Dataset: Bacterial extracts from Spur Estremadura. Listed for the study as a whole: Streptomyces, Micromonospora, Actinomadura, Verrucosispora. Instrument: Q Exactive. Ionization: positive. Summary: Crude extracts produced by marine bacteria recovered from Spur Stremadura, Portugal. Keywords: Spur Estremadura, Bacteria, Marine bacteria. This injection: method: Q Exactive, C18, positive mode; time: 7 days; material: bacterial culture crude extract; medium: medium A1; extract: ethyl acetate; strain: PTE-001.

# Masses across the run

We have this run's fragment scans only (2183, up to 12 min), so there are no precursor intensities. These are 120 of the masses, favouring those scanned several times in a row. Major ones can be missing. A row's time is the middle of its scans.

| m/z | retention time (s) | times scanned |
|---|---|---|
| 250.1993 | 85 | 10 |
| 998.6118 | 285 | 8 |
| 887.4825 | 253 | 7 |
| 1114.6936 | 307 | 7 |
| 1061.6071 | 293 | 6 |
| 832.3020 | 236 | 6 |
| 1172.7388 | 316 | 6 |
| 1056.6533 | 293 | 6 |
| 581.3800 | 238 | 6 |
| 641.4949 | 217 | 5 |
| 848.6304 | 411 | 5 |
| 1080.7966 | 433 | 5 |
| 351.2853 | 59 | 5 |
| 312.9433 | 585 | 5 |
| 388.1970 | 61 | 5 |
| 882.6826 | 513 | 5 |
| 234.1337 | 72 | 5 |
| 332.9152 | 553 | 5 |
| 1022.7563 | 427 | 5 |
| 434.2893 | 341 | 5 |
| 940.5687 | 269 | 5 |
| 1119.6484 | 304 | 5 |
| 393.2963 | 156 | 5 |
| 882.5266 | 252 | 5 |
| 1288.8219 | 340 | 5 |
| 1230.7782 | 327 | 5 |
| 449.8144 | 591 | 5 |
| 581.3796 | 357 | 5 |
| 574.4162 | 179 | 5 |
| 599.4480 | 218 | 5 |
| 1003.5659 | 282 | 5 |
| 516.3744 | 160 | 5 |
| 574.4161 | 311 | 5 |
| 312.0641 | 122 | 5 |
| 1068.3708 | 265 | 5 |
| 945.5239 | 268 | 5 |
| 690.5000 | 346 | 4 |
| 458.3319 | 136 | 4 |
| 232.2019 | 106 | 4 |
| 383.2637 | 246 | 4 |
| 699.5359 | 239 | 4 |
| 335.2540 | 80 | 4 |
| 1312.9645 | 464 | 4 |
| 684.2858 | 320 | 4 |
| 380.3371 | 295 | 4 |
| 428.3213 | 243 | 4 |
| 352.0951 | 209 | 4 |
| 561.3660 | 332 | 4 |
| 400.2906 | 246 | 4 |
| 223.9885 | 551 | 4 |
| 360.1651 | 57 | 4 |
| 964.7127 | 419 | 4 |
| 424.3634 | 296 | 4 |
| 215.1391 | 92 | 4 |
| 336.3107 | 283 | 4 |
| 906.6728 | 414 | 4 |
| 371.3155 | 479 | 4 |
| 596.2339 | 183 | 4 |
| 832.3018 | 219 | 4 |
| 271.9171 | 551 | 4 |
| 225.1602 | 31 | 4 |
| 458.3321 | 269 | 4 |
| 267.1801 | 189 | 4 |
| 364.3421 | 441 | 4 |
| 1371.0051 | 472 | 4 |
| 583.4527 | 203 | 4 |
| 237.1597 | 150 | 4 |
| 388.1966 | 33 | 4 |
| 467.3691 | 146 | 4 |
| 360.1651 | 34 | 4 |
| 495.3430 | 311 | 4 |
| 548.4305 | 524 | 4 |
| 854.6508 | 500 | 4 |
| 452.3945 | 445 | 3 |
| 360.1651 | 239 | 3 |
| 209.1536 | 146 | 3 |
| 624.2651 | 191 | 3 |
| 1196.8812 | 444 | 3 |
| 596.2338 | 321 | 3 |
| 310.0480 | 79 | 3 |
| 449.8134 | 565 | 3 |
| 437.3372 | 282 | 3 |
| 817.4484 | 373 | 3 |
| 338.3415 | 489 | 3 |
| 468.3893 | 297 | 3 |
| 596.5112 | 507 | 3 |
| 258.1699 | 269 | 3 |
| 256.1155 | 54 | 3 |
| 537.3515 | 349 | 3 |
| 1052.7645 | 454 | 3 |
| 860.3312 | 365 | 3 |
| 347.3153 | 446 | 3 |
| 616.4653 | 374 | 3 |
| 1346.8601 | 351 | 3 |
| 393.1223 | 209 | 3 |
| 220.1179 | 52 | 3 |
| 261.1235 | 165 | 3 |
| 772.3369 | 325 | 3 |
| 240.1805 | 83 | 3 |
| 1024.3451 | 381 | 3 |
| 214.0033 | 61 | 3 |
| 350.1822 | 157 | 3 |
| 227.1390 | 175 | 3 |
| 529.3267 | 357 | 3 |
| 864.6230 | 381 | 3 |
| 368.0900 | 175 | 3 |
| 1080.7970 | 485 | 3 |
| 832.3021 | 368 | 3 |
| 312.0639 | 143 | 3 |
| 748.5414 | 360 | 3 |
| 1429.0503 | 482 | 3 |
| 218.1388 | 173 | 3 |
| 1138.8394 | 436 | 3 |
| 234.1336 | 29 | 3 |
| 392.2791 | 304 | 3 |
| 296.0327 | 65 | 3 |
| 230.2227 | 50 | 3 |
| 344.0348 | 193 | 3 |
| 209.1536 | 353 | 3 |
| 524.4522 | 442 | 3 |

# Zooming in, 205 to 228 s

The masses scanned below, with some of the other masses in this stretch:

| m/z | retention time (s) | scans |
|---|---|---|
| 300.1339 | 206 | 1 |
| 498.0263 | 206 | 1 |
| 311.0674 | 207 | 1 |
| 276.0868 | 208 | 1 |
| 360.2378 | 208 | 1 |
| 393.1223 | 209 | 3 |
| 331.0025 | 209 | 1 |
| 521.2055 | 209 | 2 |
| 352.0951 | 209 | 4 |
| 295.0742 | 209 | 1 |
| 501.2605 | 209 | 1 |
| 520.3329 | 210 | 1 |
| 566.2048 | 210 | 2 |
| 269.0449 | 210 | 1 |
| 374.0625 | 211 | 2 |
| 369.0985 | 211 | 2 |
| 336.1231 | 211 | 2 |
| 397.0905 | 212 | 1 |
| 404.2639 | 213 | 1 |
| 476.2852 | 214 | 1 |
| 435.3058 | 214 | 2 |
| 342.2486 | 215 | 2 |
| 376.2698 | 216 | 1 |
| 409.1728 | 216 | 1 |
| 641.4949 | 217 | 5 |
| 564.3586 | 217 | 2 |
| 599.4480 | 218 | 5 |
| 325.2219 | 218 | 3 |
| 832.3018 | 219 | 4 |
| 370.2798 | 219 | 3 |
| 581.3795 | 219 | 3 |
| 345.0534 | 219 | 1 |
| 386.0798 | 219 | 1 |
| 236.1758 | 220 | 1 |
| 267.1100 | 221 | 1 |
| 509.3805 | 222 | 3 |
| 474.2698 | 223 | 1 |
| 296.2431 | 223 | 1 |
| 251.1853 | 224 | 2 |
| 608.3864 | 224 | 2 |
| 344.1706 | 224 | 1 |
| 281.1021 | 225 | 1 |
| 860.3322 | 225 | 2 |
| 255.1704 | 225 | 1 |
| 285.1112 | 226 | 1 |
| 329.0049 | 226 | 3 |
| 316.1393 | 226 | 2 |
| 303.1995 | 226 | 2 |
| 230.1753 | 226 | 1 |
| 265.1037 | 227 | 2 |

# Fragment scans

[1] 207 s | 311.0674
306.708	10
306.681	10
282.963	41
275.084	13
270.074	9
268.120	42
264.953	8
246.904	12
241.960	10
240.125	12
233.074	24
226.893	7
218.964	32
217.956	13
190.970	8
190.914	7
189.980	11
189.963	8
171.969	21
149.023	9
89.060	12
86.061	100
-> Not annotated.

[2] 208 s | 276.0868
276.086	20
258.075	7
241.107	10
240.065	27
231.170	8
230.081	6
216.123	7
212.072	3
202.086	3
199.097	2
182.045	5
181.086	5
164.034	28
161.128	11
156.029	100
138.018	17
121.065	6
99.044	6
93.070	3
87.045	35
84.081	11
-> Peaks explained: 240.065 C14H10NO3+, 164.034 C8H6NO3+, 156.029 C6H6NO4+, 87.045 C4H7O2+. Ion formula probably C14H14NO5+.

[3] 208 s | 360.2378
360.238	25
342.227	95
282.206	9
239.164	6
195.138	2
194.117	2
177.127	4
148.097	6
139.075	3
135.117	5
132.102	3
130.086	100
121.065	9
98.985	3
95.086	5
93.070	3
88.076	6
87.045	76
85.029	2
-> Assigned ions: 342.227 C18H32NO5+, 130.086 C6H12NO2+, 121.065 C8H9O+, 87.045 C4H7O2+. Ion C18H34NO6+, likely [M+H]+ of C18H33NO6; structure open.

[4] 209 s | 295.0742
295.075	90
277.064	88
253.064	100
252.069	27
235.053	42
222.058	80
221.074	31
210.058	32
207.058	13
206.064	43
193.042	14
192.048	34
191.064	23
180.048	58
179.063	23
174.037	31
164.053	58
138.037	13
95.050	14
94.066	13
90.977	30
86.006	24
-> Assigned ions: 277.064 C13H13N2O3S+, 253.064 C11H13N2O3S+, 222.058 C11H12NO2S+, 164.053 C9H10NS+. Ion formula probably C13H15N2O4S+.

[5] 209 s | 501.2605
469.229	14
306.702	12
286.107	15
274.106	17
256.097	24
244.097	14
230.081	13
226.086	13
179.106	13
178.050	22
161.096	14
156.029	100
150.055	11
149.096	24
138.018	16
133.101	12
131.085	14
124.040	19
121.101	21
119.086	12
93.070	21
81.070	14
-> Low-mass fragments fit 156.029 C6H6NO4+, 149.096 C10H13O+, 124.040 C6H6NO2+, 121.101 C9H13+, 93.070 C7H9+.

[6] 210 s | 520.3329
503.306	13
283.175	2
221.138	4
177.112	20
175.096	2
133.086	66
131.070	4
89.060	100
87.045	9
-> Fragments: 503.306 C22H47O12+, 177.112 C8H17O4+, 133.086 C6H13O3+, 131.070 C6H11O3+, 89.060 C4H9O2+, 87.045 C4H7O2+. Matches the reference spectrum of undecaethylene glycol. Formula C22H46O12, ion [M+NH4]+, structure OCCOCCOCCOCCOCCOCCOCCOCCOCCOCCOCCO. Belongs to Organic oxygen compounds / Organooxygen compounds.

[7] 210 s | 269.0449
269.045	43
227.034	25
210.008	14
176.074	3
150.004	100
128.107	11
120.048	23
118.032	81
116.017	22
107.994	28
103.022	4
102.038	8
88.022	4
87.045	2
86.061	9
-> Assigned product ions: 227.034 C6H15N2OS3+, 150.004 C4H8NOS2+, 118.032 C4H8NOS+, 107.994 C2H6NS2+. Ion C8H17N2O2S3+, likely [M+H]+ of C8H16N2O2S3; structure open. Class: Carboxylic acids and derivatives.
Structure candidates for C8H16N2O2S3 [M+H]+, most likely first:
- N-[2-(2-acetamidoethyltrisulfanyl)ethyl]acetamide, CC(=O)NCCSSSCCNC(C)=O 0.48
- not listed 0.52

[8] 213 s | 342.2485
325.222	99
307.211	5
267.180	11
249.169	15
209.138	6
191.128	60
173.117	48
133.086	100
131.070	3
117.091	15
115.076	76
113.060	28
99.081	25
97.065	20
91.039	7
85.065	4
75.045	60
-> Assigned ions: 325.222 C15H33O7+, 133.086 C6H13O3+, 115.076 C6H11O2+, 75.045 C3H7O2+. Ion C15H36NO7+, likely [M+NH4]+ of C15H32O7; structure open.
Structure candidates for C15H32O7 [M+NH4]+, most likely first:
- CC(O)COCC(COCC(C)OCC(C)O)OCC(C)O 0.12
- not listed 0.88

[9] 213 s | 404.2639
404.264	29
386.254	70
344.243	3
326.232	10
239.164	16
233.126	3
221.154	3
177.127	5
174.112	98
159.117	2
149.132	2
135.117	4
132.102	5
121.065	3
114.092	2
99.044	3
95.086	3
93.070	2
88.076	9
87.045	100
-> Mass differences fit H2O to 386.254. Fragment formulas: 174.112 C8H16NO3+, 87.045 C4H7O2+. Ion formula probably C20H38NO7+.

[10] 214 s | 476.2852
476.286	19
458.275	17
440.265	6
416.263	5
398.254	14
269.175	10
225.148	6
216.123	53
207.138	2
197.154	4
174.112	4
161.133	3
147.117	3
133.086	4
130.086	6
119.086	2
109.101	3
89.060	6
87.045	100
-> Fragment formulas: 458.275 C23H40NO8+, 440.265 C23H38NO7+, 398.254 C21H36NO6+, 269.175 C15H25O4+, 216.123 C10H18NO4+, 87.045 C4H7O2+. Ion formula probably C23H42NO9+.

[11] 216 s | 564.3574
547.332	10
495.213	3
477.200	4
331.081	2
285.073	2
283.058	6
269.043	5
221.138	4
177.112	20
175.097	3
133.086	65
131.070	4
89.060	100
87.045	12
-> Losses: H3N (ammonia) to 547.332. Level 3: C24H50O13 | [M+NH4]+ | dodecaethylene glycol or isomer | OCCOCCOCCOCCOCCOCCOCCOCCOCCOCCOCCOCCO. (Organic oxygen compounds / Organooxygen compounds)

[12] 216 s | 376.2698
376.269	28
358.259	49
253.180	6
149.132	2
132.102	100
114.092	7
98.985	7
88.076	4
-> Assigned ions: 358.259 C19H36NO5+, 132.102 C6H14NO2+. Ion formula probably C19H38NO6+.

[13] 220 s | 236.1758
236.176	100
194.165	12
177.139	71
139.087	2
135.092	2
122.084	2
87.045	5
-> Assigned product ions: 194.165 C11H20N3+, 177.139 C11H17N2+. Composition C13H22N3O+; not identified further.

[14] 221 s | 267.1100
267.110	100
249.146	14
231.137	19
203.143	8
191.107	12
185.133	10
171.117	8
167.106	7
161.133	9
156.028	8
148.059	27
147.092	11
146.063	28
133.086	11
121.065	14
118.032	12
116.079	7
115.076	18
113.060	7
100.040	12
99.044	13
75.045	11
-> Ion C14H16N2NaO2+, likely [M+Na]+ of C14H16N2O2; structure open. This scan alone may not settle the call.

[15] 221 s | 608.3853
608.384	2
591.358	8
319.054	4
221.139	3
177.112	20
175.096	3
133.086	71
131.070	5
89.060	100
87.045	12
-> Assigned product ions: 177.112 C8H17O4+, 133.086 C6H13O3+, 89.060 C4H9O2+. [M+NH4]+ of C26H54O14. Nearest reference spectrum HO-PEG13-OH, OCCOCCOCCOCCOCCOCCOCCOCCOCCOCCOCCOCCOCCO; the fit is partial, so an isomer is as likely.

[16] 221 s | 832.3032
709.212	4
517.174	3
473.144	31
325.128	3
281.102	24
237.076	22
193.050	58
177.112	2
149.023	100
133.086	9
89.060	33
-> Assigned ions: 473.144 C24H25O10+, 193.050 C10H9O4+, 149.023 C8H5O3+, 89.060 C4H9O2+. Ion C40H50NO18+, likely [M+NH4]+ of C40H46O18; structure open.
Structure candidates for C40H46O18 [M+NH4]+, most likely first:
- O=C(OCCOCCO)c1ccc(C(=O)OCCOCCOC(=O)c2ccc(C(=O)OCCOCCOC(=O)c3ccc(C(=O)OCCOCCO)cc3)cc2)cc1 0.10
- O=C(OCCOCCO)c1ccccc1C(=O)OCCOCCOC(=O)c1ccccc1C(=O)OCCOCCOC(=O)c1ccccc1C(=O)OCCOCCO (in silico) 0.06
- O=C(OCCOCCOCCO)c1ccccc1C(=O)OCCOC(=O)c1ccccc1C(=O)OCCOC(=O)c1ccccc1C(=O)OCCOCCOCCO (in silico) 0.03
- not listed 0.81

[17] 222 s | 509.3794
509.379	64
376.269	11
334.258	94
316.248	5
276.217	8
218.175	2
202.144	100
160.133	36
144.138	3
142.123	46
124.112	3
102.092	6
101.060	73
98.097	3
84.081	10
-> Low-mass fragments fit 160.133 C8H18NO2+, 142.123 C8H16NO+, 102.092 C5H12NO+, 101.060 C5H9O2+, 84.081 C5H10N+. Tentative formulas, best first: C25H53N2O8+ 0.39.

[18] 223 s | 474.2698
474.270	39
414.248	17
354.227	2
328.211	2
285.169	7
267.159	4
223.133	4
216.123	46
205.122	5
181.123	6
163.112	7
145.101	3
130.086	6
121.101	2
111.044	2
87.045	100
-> Mass differences fit C2H4O2 to 414.248. Peaks explained: 216.123 C10H18NO4+, 87.045 C4H7O2+. Ion formula probably C23H40NO9+.

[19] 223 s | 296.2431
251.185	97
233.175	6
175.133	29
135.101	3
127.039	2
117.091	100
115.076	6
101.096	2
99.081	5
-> Mass differences fit C2H7N to 251.185. Fragment formulas: 251.185 C12H27O5+, 233.175 C12H25O4+, 117.091 C6H13O2+. Tentatively CCOCC(C)OCC(C)OCC(C)OCC(C)O (C14H30O5, [M+NH4]+). Class: Organooxygen compounds.
Structure candidates for C14H30O5 [M+NH4]+, most likely first:
- CCOCC(C)OCC(C)OCC(C)OCC(C)O 0.62
- 2-[2-[2-(2-ethoxypropoxy)propoxy]propoxy]propan-1-ol, CCOC(C)COC(C)COC(C)COC(C)CO 0.06
- not listed 0.32

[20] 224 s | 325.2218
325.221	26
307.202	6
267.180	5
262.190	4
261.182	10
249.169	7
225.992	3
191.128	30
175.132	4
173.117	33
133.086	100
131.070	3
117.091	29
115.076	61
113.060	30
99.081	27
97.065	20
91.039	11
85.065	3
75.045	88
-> Elutes with scan 8, and the two masses fit one molecule, C15H32O7, as [M+NH4]+ there and [M+H]+ here. So this ion is probably C15H33O7+.
Structure candidates for C15H32O7 [M+H]+, most likely first:
- CC(O)COCC(COCC(C)OCC(C)O)OCC(C)O 0.12
- CC(O)COC(C)COCC(O)COC(C)COC(C)CO 0.05
- not listed 0.83

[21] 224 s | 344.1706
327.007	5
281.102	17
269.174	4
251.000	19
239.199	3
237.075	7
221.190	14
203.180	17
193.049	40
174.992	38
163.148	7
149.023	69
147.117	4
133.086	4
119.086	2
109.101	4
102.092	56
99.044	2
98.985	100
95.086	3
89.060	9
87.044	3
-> Fragment formulas: 281.102 C14H17O6+, 203.180 C15H23+, 149.023 C8H5O3+, 89.060 C4H9O2+. Ion formula probably C16H26NO7+.

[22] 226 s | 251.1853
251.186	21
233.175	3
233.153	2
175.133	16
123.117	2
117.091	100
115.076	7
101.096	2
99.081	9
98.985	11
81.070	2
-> Composition C12H27O5+; not identified further. Class: Organooxygen compounds.

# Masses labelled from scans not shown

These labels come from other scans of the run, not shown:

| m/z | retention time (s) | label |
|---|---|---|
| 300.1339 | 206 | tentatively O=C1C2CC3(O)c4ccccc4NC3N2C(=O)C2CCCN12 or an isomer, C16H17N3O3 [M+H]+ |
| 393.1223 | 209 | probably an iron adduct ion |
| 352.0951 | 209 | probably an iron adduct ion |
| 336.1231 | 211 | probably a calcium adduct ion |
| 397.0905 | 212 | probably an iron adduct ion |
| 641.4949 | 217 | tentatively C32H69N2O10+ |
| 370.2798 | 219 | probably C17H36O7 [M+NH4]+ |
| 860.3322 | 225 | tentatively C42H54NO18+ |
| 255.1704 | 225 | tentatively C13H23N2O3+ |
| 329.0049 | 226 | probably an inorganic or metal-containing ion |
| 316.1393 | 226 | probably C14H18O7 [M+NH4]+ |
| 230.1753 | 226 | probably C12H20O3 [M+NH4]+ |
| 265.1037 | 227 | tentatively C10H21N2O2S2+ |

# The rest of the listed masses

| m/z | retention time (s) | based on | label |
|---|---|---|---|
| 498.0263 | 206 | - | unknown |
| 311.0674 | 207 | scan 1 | unknown |
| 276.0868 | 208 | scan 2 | tentatively C14H14NO5+ |
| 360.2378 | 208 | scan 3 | probably C18H33NO6 [M+H]+ |
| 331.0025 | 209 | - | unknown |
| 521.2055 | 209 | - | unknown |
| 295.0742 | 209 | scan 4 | tentatively C13H15N2O4S+ |
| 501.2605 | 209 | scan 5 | unknown |
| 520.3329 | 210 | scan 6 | putatively undecaethylene glycol, C22H46O12 [M+NH4]+, usually a lab contaminant |
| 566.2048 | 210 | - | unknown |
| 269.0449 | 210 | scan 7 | probably C8H16N2O2S3 [M+H]+ |
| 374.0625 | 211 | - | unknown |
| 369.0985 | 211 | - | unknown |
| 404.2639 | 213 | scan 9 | tentatively C20H38NO7+ |
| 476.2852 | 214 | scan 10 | tentatively C23H42NO9+ |
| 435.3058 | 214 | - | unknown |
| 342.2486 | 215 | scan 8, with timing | probably [M+NH4]+ of the molecule that gives 325.2219 (C15H32O7) |
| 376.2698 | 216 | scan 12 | tentatively C19H38NO6+ |
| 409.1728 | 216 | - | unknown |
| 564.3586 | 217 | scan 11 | tentatively dodecaethylene glycol or an isomer, C24H50O13 [M+NH4]+, usually a lab contaminant |
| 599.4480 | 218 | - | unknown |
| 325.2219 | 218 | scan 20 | probably C15H32O7 [M+H]+ |
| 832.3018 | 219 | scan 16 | probably C40H46O18 [M+NH4]+ |
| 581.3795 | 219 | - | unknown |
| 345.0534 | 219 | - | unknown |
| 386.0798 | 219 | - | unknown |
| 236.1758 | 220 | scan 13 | C13H22N3O+ |
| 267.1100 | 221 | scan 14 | probably C14H16N2O2 [M+Na]+ |
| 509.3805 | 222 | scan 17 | unknown |
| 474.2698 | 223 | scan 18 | tentatively C23H40NO9+ |
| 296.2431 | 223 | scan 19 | tentatively CCOCC(C)OCC(C)OCC(C)OCC(C)O, C14H30O5 [M+NH4]+, usually a lab contaminant |
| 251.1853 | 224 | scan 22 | C12H27O5+ |
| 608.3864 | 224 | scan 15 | tentatively HO-PEG13-OH or an isomer, C26H54O14 [M+NH4]+, usually a lab contaminant |
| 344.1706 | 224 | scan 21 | tentatively C16H26NO7+ |
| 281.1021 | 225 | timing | probably [M+H-H2O]+ of the molecule that gives 316.1393 (C14H18O7) |
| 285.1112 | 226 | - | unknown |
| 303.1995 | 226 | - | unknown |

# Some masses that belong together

- At 218 s, 2 masses probably come from one molecule, C15H32O7: 325.2219 [M+H]+ and 342.2486 [M+NH4]+.
- At 226 s, 2 masses probably come from one molecule, C14H18O7: 316.1393 [M+NH4]+ and 281.1021 [M+H-H2O]+.